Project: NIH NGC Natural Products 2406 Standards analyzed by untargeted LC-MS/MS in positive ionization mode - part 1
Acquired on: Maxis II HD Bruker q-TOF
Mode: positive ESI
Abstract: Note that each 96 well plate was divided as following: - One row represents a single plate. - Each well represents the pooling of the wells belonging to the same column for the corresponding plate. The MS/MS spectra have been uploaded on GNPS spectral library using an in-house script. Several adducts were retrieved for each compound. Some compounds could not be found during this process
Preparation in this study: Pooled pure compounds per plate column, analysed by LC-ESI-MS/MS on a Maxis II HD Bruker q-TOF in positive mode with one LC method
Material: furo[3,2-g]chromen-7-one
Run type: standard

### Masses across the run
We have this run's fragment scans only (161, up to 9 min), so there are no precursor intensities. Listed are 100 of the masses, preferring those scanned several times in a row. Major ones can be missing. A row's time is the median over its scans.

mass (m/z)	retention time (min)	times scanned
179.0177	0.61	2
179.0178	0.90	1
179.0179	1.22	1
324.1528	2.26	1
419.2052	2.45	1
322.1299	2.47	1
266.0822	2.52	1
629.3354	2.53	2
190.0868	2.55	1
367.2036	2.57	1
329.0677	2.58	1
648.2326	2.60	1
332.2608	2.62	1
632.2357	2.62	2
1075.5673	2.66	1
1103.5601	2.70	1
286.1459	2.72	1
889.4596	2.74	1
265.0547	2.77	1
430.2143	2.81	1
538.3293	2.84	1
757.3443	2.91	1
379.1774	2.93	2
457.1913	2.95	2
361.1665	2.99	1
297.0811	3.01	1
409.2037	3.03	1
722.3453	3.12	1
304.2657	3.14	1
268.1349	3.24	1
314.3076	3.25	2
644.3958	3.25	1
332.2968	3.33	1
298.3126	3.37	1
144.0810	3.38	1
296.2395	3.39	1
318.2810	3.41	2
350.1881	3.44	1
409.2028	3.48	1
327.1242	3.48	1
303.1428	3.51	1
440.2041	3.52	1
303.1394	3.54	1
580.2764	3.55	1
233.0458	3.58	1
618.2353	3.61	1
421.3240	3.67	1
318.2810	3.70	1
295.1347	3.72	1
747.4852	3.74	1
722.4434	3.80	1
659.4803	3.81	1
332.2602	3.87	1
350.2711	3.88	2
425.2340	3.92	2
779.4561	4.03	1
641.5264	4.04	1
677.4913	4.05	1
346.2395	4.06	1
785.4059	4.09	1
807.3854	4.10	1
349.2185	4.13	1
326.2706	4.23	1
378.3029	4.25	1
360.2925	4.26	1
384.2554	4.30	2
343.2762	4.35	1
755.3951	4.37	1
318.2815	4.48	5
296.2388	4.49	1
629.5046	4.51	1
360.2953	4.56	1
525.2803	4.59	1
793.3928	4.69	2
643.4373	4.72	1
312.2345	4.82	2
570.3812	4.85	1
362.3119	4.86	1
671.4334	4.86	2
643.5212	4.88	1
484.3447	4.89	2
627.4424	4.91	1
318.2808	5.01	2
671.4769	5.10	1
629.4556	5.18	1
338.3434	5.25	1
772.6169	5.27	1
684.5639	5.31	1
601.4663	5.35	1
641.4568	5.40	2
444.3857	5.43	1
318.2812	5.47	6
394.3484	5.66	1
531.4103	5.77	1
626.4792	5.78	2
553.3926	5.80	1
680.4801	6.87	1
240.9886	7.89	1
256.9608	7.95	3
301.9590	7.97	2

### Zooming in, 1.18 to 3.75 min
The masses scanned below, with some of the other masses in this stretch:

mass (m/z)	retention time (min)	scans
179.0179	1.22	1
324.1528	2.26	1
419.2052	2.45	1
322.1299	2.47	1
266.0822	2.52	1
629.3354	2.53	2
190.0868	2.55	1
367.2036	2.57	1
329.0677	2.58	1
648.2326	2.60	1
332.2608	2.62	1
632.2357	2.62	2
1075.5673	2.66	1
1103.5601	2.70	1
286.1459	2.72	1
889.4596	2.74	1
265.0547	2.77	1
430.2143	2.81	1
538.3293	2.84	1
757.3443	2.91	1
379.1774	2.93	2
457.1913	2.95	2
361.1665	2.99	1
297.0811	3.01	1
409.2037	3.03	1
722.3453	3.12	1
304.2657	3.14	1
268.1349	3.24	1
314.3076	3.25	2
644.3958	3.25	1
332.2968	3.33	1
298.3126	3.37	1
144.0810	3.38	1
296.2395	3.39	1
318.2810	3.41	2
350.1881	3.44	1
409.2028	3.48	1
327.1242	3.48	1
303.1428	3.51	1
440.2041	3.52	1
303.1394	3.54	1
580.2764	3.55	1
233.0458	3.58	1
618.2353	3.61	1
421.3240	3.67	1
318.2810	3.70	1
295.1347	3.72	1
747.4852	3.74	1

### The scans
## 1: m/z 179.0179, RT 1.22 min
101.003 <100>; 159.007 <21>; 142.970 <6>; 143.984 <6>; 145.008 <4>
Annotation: Tentative composition C4H12NaO2S2+.
Peak assignments: 101.003 C2H6NaOS+ loss of C2H6OS

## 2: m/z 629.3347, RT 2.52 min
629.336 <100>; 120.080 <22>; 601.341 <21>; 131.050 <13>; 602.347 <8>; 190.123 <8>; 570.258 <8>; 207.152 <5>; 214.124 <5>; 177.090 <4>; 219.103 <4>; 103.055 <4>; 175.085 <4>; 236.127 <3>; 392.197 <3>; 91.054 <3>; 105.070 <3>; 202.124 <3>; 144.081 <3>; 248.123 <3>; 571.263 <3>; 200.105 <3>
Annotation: Tentative composition C36H45N4O6+.
Peak assignments: 91.054 C7H7+; 103.055 C8H7+; 105.070 C8H9+; 120.080 C8H10N+; 131.050 C9H7O+; 144.081 C10H10N+; 177.090 C11H13O2+; 190.123 C12H16NO+; 202.124 C13H16NO+; 214.124 C14H16NO+; 219.103 C13H15O3+; 236.127 C13H18NO3+; 248.123 C9H18N3O5+; 570.258 C33H36N3O6+ loss of C3H9N; 601.341 C35H45N4O5+ loss of CO; 629.336 precursor

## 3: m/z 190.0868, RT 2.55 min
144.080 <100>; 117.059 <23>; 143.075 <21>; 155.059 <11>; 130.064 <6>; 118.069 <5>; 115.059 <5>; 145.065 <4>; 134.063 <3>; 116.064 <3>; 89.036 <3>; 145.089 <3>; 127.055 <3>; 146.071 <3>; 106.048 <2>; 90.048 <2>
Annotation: Ion C11H12NO2+, likely [M+H]+ of C11H11NO2; structure open.
Peak assignments: 130.064 C9H8N+ loss of C2H4O2; 144.080 C10H10N+ loss of CH2O2; 145.065 C10H9O+ loss of CH3NO

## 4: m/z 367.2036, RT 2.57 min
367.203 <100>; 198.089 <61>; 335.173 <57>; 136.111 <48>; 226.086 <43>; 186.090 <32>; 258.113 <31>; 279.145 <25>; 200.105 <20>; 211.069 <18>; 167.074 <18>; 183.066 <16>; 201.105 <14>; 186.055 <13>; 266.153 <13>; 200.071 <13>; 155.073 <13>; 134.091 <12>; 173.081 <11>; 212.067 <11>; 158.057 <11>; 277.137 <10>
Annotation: Likely 16-methoxy-tabersonine, CCC12C=CCN3CCC4(C(=C(C(=O)OC)C1)Nc1cc(OC)ccc14)C32 (C22H26N2O3, [M+H]+). Likely class: Plumeran-type alkaloids.
Peak assignments: 136.111 C9H14N+; 186.055 C11H8NO2+ loss of C11H19NO; 186.090 C12H12NO+ loss of C10H15NO2; 198.089 C13H12NO+ loss of C9H15NO2; 200.071 C12H10NO2+ loss of C10H17NO; 200.105 C13H14NO+ loss of C9H13NO2; 226.086 C14H12NO2+ loss of C8H15NO; 258.113 C15H16NO3+ loss of C7H11N; 266.153 C18H20NO+ loss of C4H7NO2; 335.173 C21H23N2O2+ loss of CH4O; 367.203 precursor
Possible structures for C22H26N2O3 [M+H]+ (probability): 16-methoxy-tabersonine, CCC12C=CCN3CCC4(C(=C(C(=O)OC)C1)Nc1cc(OC)ccc14)C32 (80%); Melodinine N, CCC12C=CCN3CCC4(C(=C(C(=O)OC)C1)Nc1cc(O)c(C)cc14)C32 (13%); not listed (7%)

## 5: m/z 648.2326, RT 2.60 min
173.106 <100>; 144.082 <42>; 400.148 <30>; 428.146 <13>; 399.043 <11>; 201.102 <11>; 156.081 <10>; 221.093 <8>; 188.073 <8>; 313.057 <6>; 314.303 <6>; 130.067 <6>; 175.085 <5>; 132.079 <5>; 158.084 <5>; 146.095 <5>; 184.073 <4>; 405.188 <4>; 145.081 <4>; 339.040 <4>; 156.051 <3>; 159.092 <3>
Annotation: Tentative composition C32H34N5O10+.
Peak assignments: 130.067 C9H8N+; 132.079 C9H10N+; 144.082 C10H10N+; 156.081 C11H10N+; 173.106 C11H13N2+; 201.102 C12H13N2O+; 221.093 C11H13N2O3+; 399.043 C18H11N2O9+
Possible structures for C32H33N5O10 [M+H]+ (probability): C#CCN(c1ccc(C(=O)NC(CCC(=O)NC(CCC(=O)O)C(=O)O)C(=O)O)cc1)C1CCc2cc3nc(CO)[nH]c(=O)c3cc21 (47%); not listed (53%)

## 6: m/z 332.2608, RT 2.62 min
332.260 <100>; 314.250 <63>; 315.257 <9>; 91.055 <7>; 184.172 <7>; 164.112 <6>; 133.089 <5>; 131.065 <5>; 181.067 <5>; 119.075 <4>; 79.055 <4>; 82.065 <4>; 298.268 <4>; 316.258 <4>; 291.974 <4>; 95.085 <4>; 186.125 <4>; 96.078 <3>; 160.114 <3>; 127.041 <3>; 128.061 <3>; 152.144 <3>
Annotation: Tentative composition C21H34NO2+.
Peak assignments: 79.055 C6H7+; 82.065 C5H8N+; 91.055 C7H7+; 95.085 C7H11+; 152.144 C10H18N+ loss of C11H16O2; 160.114 C11H14N+ loss of C10H20O2; 314.250 C21H32NO+ loss of H2O; 332.260 precursor

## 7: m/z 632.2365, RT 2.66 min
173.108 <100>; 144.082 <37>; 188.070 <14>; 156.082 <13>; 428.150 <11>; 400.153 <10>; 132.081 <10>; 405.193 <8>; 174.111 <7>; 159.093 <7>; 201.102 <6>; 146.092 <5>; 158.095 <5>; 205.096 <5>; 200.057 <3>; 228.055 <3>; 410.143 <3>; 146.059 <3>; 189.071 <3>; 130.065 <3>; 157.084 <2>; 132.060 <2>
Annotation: Tentative composition C31H38NO13+. This ion alone may not settle the call. Some main peaks are unassigned, so the spectrum may be mixed.

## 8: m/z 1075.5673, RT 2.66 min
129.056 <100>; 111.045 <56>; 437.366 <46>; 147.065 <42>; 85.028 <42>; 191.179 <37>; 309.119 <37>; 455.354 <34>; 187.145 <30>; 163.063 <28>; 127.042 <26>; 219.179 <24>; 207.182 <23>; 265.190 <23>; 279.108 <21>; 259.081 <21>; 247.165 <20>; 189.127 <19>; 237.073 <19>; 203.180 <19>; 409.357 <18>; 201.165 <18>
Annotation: Tentatively CC1OC(OC2C(OC3CCC4(C)C(CCC5(C)C4CC=C4C6CC(C)(CO)CCC6(C(=O)OC6OC(COC7OC(CO)C(O)C(O)C7O)C(O)C(O)C6O)CCC45C)C3(C)C)OCC(O)C2O)C(O)C(O)C1O or a related isomer (C53H86O22, [M+H]+). Likely class: Prenol lipids.
Peak assignments: 85.028 C4H5O2+; 111.045 C6H7O2+; 129.056 C6H9O3+; 147.065 C6H11O4+; 189.127 C13H17O+; 191.179 C14H23+; 201.165 C15H21+; 203.180 C15H23+; 237.073 C12H13O5+; 259.081 C11H15O7+; 279.108 C11H19O8+; 309.119 C12H21O9+; 437.366 C27H49O4+; 455.354 C30H47O3+
Possible structures for C53H86O22 [M+H]+ (probability): CC1OC(OC2C(OC3CCC4(C)C(CCC5(C)C4CC=C4C6CC(C)(CO)CCC6(C(=O)OC6OC(COC7OC(CO)C(O)C(O)C7O)C(O)C(O)C6O)CCC45C)C3(C)C)OCC(O)C2O)C(O)C(O)C1O (15%); CC1OC(OC2COC(OC3CCC4(C)C(CCC5(C)C4CC=C4C6CC(C)(C)CCC6(C(=O)OC6OC(CO)C(O)C(O)C6O)CCC45C)C3(C)CO)C(O)C2O)C(O)C(O)C1OC1OC(CO)C(O)C(O)C1O (5%); C=C(C)C1CCC2(C(=O)OC3OC(COC4OC(CO)C(OC5OC(C)C(O)C(O)C5O)C(O)C4O)C(O)C(O)C3O)CCC3(C)C(CCC4C5(C)CCC(OC6OCC(O)C(O)C6O)C(C)(CO)C5CCC43C)C12 (4%); not listed (76%)

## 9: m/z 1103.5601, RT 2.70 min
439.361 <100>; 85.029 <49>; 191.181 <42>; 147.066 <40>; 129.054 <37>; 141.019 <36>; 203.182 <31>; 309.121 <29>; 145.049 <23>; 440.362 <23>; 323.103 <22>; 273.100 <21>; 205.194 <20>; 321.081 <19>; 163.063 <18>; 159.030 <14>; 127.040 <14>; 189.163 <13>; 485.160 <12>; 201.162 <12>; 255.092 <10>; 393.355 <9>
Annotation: [M+H]+ of C54H86O23: CC1OC(OC2C(O)C(OC3CCC4(C)C(CCC5(C)C4CC=C4C6CC(C)(C)CCC6(C(=O)OC6OC(CO)C(O)C(O)C6O)CCC45C)C3(C)C)OC(C(=O)O)C2O)C(OC2OC(CO)C(O)C(O)C2O)C(O)C1O, or an isomer much like it.
Peak assignments: 85.029 C4H5O2+; 127.040 C6H7O3+; 129.054 C6H9O3+; 141.019 C6H5O4+; 145.049 C6H9O4+; 147.066 C6H11O4+; 159.030 C6H7O5+; 189.163 C14H21+; 191.181 C14H23+; 201.162 C15H21+; 203.182 C15H23+; 205.194 C15H25+; 273.100 C12H17O7+; 309.121 C12H21O9+; 321.081 C12H17O10+; 323.103 C23H15O2+; 393.355 C29H45+; 439.361 C30H47O2+
Possible structures for C54H86O23 [M+H]+ (probability): CC1OC(OC2C(O)C(OC3CCC4(C)C(CCC5(C)C4CC=C4C6CC(C)(C)CCC6(C(=O)OC6OC(CO)C(O)C(O)C6O)CCC45C)C3(C)C)OC(C(=O)O)C2O)C(OC2OC(CO)C(O)C(O)C2O)C(O)C1O (10%); Cyaonoside A, CC1OC(OC2C(O)C(C(=O)O)OC(OC3CCC4(C)C(CCC5(C)C4CC=C4C6CC(C)(C)CCC6(C(=O)OC6OC(CO)C(O)C(O)C6O)CCC45C)C3(C)C)C2OC2OC(CO)C(O)C(O)C2O)C(O)C(O)C1O (6%); CC1OC(OC2C(OC3C(OC4CCC5(C)C(CCC6(C)C5CC=C5C7CC(C)(C)CCC7(C(=O)OC7OC(CO)C(O)C(O)C7O)CCC56C)C4(C)C)OC(C(=O)O)C(O)C3O)OC(CO)C(O)C2O)C(O)C(O)C1O (5%); CC1OC(OC2C(O)C(CO)OC(OC3C(OC4CCC5(C)C(CCC6(C)C5CC=C5C7CC(C)(C)CCC7(C(=O)OC7OC(CO)C(O)C(O)C7O)CCC56C)C4(C)C)OC(C(=O)O)C(O)C3O)C2O)C(O)C(O)C1O (3%); CC1OC(OC2C(OC3C(O)C(OC4CCC5(C)C(CCC6(C)C5CC=C5C7CC(C)(C)CCC7(C(=O)OC7OC(CO)C(O)C(O)C7O)CCC56C)C4(C)C)OC(C(=O)O)C3O)OC(CO)C(O)C2O)C(O)C(O)C1O (3%); not listed (73%)

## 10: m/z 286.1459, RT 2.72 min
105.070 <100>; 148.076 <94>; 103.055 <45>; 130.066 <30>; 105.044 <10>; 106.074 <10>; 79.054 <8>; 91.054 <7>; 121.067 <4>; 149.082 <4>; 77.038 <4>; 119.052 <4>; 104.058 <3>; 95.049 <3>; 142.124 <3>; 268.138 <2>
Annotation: Ion C17H20NO3+, likely [M+H]+ of C17H19NO3; structure open.
Peak assignments: 79.054 C6H7+; 91.054 C7H7+ loss of C10H13NO3; 103.055 C8H7+ loss of C9H13NO3; 105.070 C8H9+ loss of C9H11NO3; 130.066 C9H8N+ loss of C8H12O3; 148.076 C9H10NO+ loss of C8H10O2
Possible structures for C17H19NO3 [M+H]+ (probability): Secodemethylclausenamide, O=C(NCCc1ccccc1)C(O)C(O)c1ccccc1 (29%); not listed (71%)

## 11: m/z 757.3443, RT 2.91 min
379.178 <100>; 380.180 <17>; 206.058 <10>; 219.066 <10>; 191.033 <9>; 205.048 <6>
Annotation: Tentative composition C40H53O14+. This ion alone may not settle the call.
Peak assignments: 191.033 C10H7O4+; 205.048 C11H9O4+; 219.066 C12H11O4+; 379.178 C20H27O7+

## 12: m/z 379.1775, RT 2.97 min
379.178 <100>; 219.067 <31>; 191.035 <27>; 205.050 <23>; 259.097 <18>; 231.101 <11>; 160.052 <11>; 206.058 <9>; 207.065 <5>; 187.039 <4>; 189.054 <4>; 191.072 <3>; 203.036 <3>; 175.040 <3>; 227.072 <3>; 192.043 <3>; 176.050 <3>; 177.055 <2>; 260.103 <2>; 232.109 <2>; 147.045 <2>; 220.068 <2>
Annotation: Ion C20H27O7+, likely [M+H]+ of C20H26O7; structure open. Likely class: Coumarins and derivatives.
Peak assignments: 147.045 C9H7O2+; 175.040 C10H7O3+; 177.055 C10H9O3+; 187.039 C11H7O3+ loss of C9H20O4; 189.054 C11H9O3+ loss of C9H18O4; 191.035 C10H7O4+ loss of C10H20O3; 191.072 C11H11O3+ loss of C9H16O4; 203.036 C11H7O4+ loss of C9H20O3; 205.050 C11H9O4+ loss of C9H18O3; 207.065 C11H11O4+ loss of C9H16O3; 219.067 C12H11O4+ loss of C8H16O3; 231.101 C14H15O3+ loss of C6H12O4; 259.097 C15H15O4+ loss of C5H12O3; 379.178 precursor
Possible structures for C20H26O7 [M+H]+ (probability): COc1cc2oc(=O)ccc2cc1C(O)C(OC(=O)CC(C)C)C(C)(C)O (27%); COc1cc2oc(=O)ccc2cc1C(OC(=O)CC(C)C)C(O)C(C)(C)O (16%); CCC(C)C(=O)OC(C(O)c1cc2ccc(=O)oc2cc1OC)C(C)(C)O (4%); not listed (53%)

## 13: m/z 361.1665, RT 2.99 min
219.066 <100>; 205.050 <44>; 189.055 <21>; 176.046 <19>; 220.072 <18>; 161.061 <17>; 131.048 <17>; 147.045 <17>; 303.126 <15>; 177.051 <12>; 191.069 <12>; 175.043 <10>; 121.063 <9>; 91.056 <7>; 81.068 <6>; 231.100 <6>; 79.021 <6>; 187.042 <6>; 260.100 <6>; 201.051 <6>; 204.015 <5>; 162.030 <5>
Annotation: Appears at about the same time as scan 12, and the two masses fit one molecule, C20H26O7, as [M+H]+ there and [M+H-H2O]+ here. That would make the ion C20H25O6+.
Peak assignments: 81.068 C6H9+; 91.056 C7H7+; 121.063 C8H9O+; 131.048 C9H7O+; 147.045 C9H7O2+; 161.061 C10H9O2+; 189.055 C11H9O3+ loss of C9H16O3; 191.069 C11H11O3+ loss of C9H14O3; 205.050 C11H9O4+ loss of C9H16O2; 219.066 C12H11O4+ loss of C8H14O2; 231.100 C14H15O3+ loss of C6H10O3; 303.126 C17H19O5+ loss of C3H6O

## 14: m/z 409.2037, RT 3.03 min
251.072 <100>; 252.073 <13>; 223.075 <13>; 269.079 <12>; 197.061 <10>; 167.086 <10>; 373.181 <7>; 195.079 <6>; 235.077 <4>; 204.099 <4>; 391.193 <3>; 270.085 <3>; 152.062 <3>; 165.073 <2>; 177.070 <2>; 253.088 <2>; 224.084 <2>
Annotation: Ion formula C25H29O5+; adduct and structure open.
Peak assignments: 167.086 C13H11+; 195.079 C14H11O+; 197.061 C13H9O2+; 223.075 C15H11O2+ loss of C10H18O3; 235.077 C16H11O2+ loss of C9H18O3; 251.072 C16H11O3+ loss of C9H18O2; 269.079 C16H13O4+ loss of C9H16O; 373.181 C25H25O3+ loss of 2 H2O

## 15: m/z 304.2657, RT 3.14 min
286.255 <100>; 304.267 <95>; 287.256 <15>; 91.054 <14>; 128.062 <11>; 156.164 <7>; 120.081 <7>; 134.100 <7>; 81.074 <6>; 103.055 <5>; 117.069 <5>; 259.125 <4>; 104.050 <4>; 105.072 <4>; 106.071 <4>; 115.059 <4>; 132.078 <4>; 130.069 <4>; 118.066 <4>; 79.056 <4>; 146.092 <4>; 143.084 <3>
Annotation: Ion C20H34NO+, likely [M+H]+ of C20H33NO; structure open.
Peak assignments: 91.054 C7H7+; 103.055 C8H7+; 104.050 C7H6N+; 117.069 C9H9+ loss of C11H25NO; 120.081 C8H10N+ loss of C12H24O; 286.255 C20H32N+ loss of H2O; 304.267 precursor
Possible structures (probability): 2-benzyl-5-nonylpyrrolidin-3-ol, CCCCCCCCCC1CC(O)C(Cc2ccccc2)N1 as [M+H]+ (52%); 2-amino-1-phenyltetradecane-3,5-diol, CCCCCCCCCC(O)CC(O)C(N)Cc1ccccc1 as [M+H-H2O]+ (4%); CCCCCCCCC=CCC(O)C(N)Cc1ccccc1 as [M+H]+ (in silico) (3%); not listed (41%)

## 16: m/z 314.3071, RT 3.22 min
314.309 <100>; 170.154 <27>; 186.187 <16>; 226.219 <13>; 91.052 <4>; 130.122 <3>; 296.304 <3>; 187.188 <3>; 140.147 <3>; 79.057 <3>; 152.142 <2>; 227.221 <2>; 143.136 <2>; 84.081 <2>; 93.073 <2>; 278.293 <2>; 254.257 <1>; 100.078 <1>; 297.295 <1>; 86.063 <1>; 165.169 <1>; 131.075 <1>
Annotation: Tentative composition C19H40NO2+.
Peak assignments: 84.081 C5H10N+; 130.122 C7H16NO+ loss of C12H24O; 152.142 C10H18N+; 170.154 C10H20NO+ loss of C9H20O; 186.187 C11H24NO+ loss of C8H16O; 226.219 C14H28NO+ loss of C5H12O; 314.309 precursor

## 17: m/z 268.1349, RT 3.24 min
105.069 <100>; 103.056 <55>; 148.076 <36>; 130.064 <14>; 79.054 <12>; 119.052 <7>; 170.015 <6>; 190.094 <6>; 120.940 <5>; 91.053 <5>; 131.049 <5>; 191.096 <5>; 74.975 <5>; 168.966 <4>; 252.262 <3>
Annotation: Ion C17H18NO2+, likely [M+H]+ of C17H17NO2; structure open.
Peak assignments: 79.054 C6H7+ loss of C11H11NO2; 91.053 C7H7+ loss of C10H11NO2; 103.056 C8H7+ loss of C9H11NO2; 105.069 C8H9+ loss of C9H9NO2; 130.064 C9H8N+ loss of C8H10O2; 131.049 C9H7O+ loss of C8H11NO; 148.076 C9H10NO+ loss of C8H8O

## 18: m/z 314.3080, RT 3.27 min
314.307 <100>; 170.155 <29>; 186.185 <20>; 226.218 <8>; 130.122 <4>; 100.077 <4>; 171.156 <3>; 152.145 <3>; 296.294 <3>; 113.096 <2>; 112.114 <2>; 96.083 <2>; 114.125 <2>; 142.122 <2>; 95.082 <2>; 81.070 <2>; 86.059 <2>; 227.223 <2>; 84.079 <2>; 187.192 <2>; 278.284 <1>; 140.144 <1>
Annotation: Tentative composition C19H40NO2+.
Peak assignments: 81.070 C6H9+; 84.079 C5H10N+; 86.059 C4H8NO+; 96.083 C6H10N+; 100.077 C5H10NO+; 112.114 C7H14N+; 113.096 C7H13O+; 130.122 C7H16NO+ loss of C12H24O; 140.144 C9H18N+ loss of C10H22O2; 142.122 C8H16NO+ loss of C11H24O; 152.145 C10H18N+; 170.155 C10H20NO+ loss of C9H20O; 186.185 C11H24NO+ loss of C8H16O; 226.218 C14H28NO+ loss of C5H12O; 278.284 C19H36N+ loss of 2 H2O; 296.294 C19H38NO+ loss of H2O; 314.307 precursor

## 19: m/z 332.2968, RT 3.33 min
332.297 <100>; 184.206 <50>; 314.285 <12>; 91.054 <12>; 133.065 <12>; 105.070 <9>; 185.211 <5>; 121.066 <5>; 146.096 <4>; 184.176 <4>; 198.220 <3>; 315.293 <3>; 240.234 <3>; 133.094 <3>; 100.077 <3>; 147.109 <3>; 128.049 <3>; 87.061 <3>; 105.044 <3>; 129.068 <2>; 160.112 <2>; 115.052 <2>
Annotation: Ion C22H38NO+, likely [M+H]+ of C22H37NO; structure open.
Peak assignments: 91.054 C7H7+; 100.077 C5H10NO+; 105.070 C8H9+; 121.066 C8H9O+; 129.068 C10H9+; 133.065 C9H9O+ loss of C13H29N; 146.096 C10H12N+ loss of C12H26O; 160.112 C11H14N+ loss of C11H24O; 184.206 C12H26N+ loss of C10H12O; 198.220 C13H28N+ loss of C9H10O; 240.234 C15H30NO+ loss of C7H8; 314.285 C22H36N+ loss of H2O; 332.297 precursor
Possible structures for C22H37NO [M+H]+ (probability): CCCCCCCCCCC1CC(O)C(Cc2ccccc2)N1C (in silico) (19%); not listed (81%)

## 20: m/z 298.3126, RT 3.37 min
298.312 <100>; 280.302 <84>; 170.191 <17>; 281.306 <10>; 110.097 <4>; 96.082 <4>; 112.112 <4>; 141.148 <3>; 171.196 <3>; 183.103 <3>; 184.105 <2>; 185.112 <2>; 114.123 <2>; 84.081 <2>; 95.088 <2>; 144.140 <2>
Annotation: Ion C19H40NO+, likely [M+H]+ of C19H39NO; structure open.
Peak assignments: 96.082 C6H10N+; 110.097 C7H12N+; 112.112 C7H14N+ loss of C12H26O; 170.191 C11H24N+ loss of C8H16O; 280.302 C19H38N+ loss of H2O; 298.312 precursor

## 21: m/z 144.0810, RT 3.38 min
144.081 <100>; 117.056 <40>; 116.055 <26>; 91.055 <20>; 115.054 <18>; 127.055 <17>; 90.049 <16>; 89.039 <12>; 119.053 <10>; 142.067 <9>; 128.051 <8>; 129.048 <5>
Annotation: Ion formula C10H10N+; adduct and structure open. Likely class: Indoles and derivatives.
Peak assignments: 89.039 C7H5+ loss of C3H5N; 91.055 C7H7+ loss of C3H3N; 115.054 C9H7+ loss of CH3N; 127.055 C10H7+ loss of NH3; 144.081 precursor

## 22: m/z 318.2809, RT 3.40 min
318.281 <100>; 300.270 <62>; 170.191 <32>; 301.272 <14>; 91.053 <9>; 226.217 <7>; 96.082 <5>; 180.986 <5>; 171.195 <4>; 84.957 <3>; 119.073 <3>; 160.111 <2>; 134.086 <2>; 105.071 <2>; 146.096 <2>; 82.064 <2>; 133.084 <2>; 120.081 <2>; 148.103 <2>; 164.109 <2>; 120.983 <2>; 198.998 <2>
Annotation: Ion formula C21H36NO+; adduct and structure open.
Peak assignments: 91.053 C7H7+; 96.082 C6H10N+; 170.191 C11H24N+ loss of C10H12O; 226.217 C14H28NO+ loss of C7H8; 300.270 C21H34N+ loss of H2O; 318.281 precursor

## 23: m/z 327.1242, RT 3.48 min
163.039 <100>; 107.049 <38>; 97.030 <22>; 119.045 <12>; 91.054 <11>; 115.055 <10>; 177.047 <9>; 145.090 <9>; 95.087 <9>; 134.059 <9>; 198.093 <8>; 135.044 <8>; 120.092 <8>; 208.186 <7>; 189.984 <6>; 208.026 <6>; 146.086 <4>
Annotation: Ion formula C19H19O5+; adduct and structure open.
Peak assignments: 91.054 C7H7+; 95.087 C7H11+; 97.030 C5H5O2+; 107.049 C7H7O+; 115.055 C9H7+; 135.044 C8H7O2+ loss of C11H12O3; 163.039 C9H7O3+ loss of C10H12O2
Possible structures for C19H18O5 [M+H]+ (probability): Geiparvarin, CC(=CCOc1ccc2ccc(=O)oc2c1)C1=CC(=O)C(C)(C)O1 (8%); CC(=CCOc1ccc2ccc(=O)oc2c1)CC1C=C(C)C(=O)O1 (5%); not listed (87%)

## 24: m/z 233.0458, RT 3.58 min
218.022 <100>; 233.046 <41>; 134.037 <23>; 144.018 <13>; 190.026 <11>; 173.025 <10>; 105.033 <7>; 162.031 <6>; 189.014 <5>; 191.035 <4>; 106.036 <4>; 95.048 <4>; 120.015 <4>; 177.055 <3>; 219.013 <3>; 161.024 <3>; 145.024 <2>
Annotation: Tentative composition C12H9O5+.
Peak assignments: 105.033 C7H5O+ loss of C5H4O4; 191.035 C10H7O4+ loss of C2H2O; 233.046 precursor
Possible structures for C12H8O5 [M+H]+ (probability): 5-Hydroxyxanthotoxin, COc1c2occc2c(O)c2ccc(=O)oc12 (13%); 8-Hydroxybergapten, COc1c2ccoc2c(O)c2oc(=O)ccc12 (13%); 5-hydroxy-4-methoxyfuro[3,2-g]chromen-7-one, COc1c2ccoc2cc2oc(=O)cc(O)c12 (4%); not listed (70%)

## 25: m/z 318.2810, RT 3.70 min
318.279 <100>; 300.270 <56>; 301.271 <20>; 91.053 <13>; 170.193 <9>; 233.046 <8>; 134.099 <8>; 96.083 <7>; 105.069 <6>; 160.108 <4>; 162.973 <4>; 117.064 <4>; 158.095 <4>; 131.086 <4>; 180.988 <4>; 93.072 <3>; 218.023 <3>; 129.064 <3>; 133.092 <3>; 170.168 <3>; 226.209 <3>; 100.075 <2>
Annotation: Tentative composition C21H36NO+.
Peak assignments: 91.053 C7H7+; 93.072 C7H9+; 100.075 C5H10NO+; 105.069 C8H9+; 131.086 C10H11+ loss of C11H25NO; 158.095 C11H12N+; 300.270 C21H34N+ loss of H2O; 318.279 precursor

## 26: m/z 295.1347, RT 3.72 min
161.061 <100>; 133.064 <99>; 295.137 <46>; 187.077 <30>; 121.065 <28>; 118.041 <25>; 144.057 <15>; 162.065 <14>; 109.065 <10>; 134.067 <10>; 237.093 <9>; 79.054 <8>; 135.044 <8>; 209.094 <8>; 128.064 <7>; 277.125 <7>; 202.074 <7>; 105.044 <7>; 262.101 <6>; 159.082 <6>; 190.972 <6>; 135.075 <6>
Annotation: Likely 1,5-bis(4-methoxyphenyl)penta-1,4-dien-3-one, COc1ccc(C=CC(=O)C=Cc2ccc(OC)cc2)cc1 (C19H18O3, [M+H]+). Likely class: Cinnamic acids and derivatives.
Peak assignments: 79.054 C6H7+; 109.065 C7H9O+ from *c1ccc(OC)cc1; 121.065 C8H9O+ loss of C11H10O2; 133.064 C9H9O+ from *C=Cc1ccc(OC)cc1; 135.044 C8H7O2+ loss of C11H12O; 159.082 C11H11O+ loss of C8H8O2; 161.061 C10H9O2+ from *C(=O)C=Cc1ccc(OC)cc1; 187.077 C12H11O2+ from *C=CC(=O)C=Cc1ccc(OC)cc1; 209.094 C15H13O+ loss of C4H6O2; 237.093 C16H13O2+ loss of C3H6O; 277.125 C19H17O2+ loss of H2O
Possible structures for C19H18O3 [M+H]+ (probability): 1,5-bis(4-methoxyphenyl)penta-1,4-dien-3-one, COc1ccc(C=CC(=O)C=Cc2ccc(OC)cc2)cc1 (89%); not listed (11%)

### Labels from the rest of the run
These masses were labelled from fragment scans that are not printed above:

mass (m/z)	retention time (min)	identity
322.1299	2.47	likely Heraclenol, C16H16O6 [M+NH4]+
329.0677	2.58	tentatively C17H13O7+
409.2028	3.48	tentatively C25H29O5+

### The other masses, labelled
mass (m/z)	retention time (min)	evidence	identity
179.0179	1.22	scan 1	tentatively C4H12NaO2S2+
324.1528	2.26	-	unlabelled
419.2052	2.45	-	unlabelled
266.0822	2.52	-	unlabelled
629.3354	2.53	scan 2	tentatively C36H45N4O6+
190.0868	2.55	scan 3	probably C11H11NO2 [M+H]+
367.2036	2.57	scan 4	likely 16-methoxy-tabersonine, C22H26N2O3 [M+H]+
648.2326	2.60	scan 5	tentatively C32H34N5O10+
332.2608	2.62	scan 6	tentatively C21H34NO2+
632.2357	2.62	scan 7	tentatively C31H38NO13+ (the spectrum may be mixed)
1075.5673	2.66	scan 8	tentatively CC1OC(OC2C(OC3CCC4(C)C(CCC5(C)C4CC=C4C6CC(C)(CO)CCC6(C(=O)OC6OC(COC7OC(CO)C(O)C(O)C7O)C(O)C(O)C6O)CCC45C)C3(C)C)OCC(O)C2O)C(O)C(O)C1O or an isomer, C53H86O22 [M+H]+
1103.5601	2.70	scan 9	CC1OC(OC2C(O)C(OC3CCC4(C)C(CCC5(C)C4CC=C4C6CC(C)(C)CCC6(C(=O)OC6OC(CO)C(O)C(O)C6O)CCC45C)C3(C)C)OC(C(=O)O)C2O)C(OC2OC(CO)C(O)C(O)C2O)C(O)C1O or an isomer, C54H86O23 [M+H]+
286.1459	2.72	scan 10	probably C17H19NO3 [M+H]+
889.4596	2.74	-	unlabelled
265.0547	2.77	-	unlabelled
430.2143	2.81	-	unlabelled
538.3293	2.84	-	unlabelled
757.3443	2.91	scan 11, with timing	probably [2M+H]+ of the molecule that gives 379.1774 (C20H26O7)
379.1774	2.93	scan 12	probably C20H26O7 [M+H]+
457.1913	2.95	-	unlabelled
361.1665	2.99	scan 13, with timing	probably [M+H-H2O]+ of the molecule that gives 379.1774 (C20H26O7)
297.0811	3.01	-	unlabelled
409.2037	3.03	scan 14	C25H29O5+
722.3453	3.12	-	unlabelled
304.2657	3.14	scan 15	probably C20H33NO [M+H]+
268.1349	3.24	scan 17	probably C17H17NO2 [M+H]+
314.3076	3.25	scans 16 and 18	tentatively C19H40NO2+
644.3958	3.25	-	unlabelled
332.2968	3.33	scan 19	probably C22H37NO [M+H]+
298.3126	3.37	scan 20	probably C19H39NO [M+H]+
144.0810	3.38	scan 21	C10H10N+
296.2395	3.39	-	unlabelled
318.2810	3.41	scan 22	C21H36NO+
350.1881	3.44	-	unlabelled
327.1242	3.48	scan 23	C19H19O5+
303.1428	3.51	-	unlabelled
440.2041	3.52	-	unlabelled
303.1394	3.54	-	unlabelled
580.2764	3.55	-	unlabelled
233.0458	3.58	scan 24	tentatively C12H9O5+
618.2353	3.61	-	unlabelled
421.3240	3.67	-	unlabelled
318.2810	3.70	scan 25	tentatively C21H36NO+
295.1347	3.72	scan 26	likely 1,5-bis(4-methoxyphenyl)penta-1,4-dien-3-one, C19H18O3 [M+H]+
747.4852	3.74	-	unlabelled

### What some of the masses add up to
- At 2.93 min, 3 masses probably come from one molecule, C20H26O7: 379.1774 [M+H]+, 361.1665 [M+H-H2O]+ and 757.3443 [2M+H]+.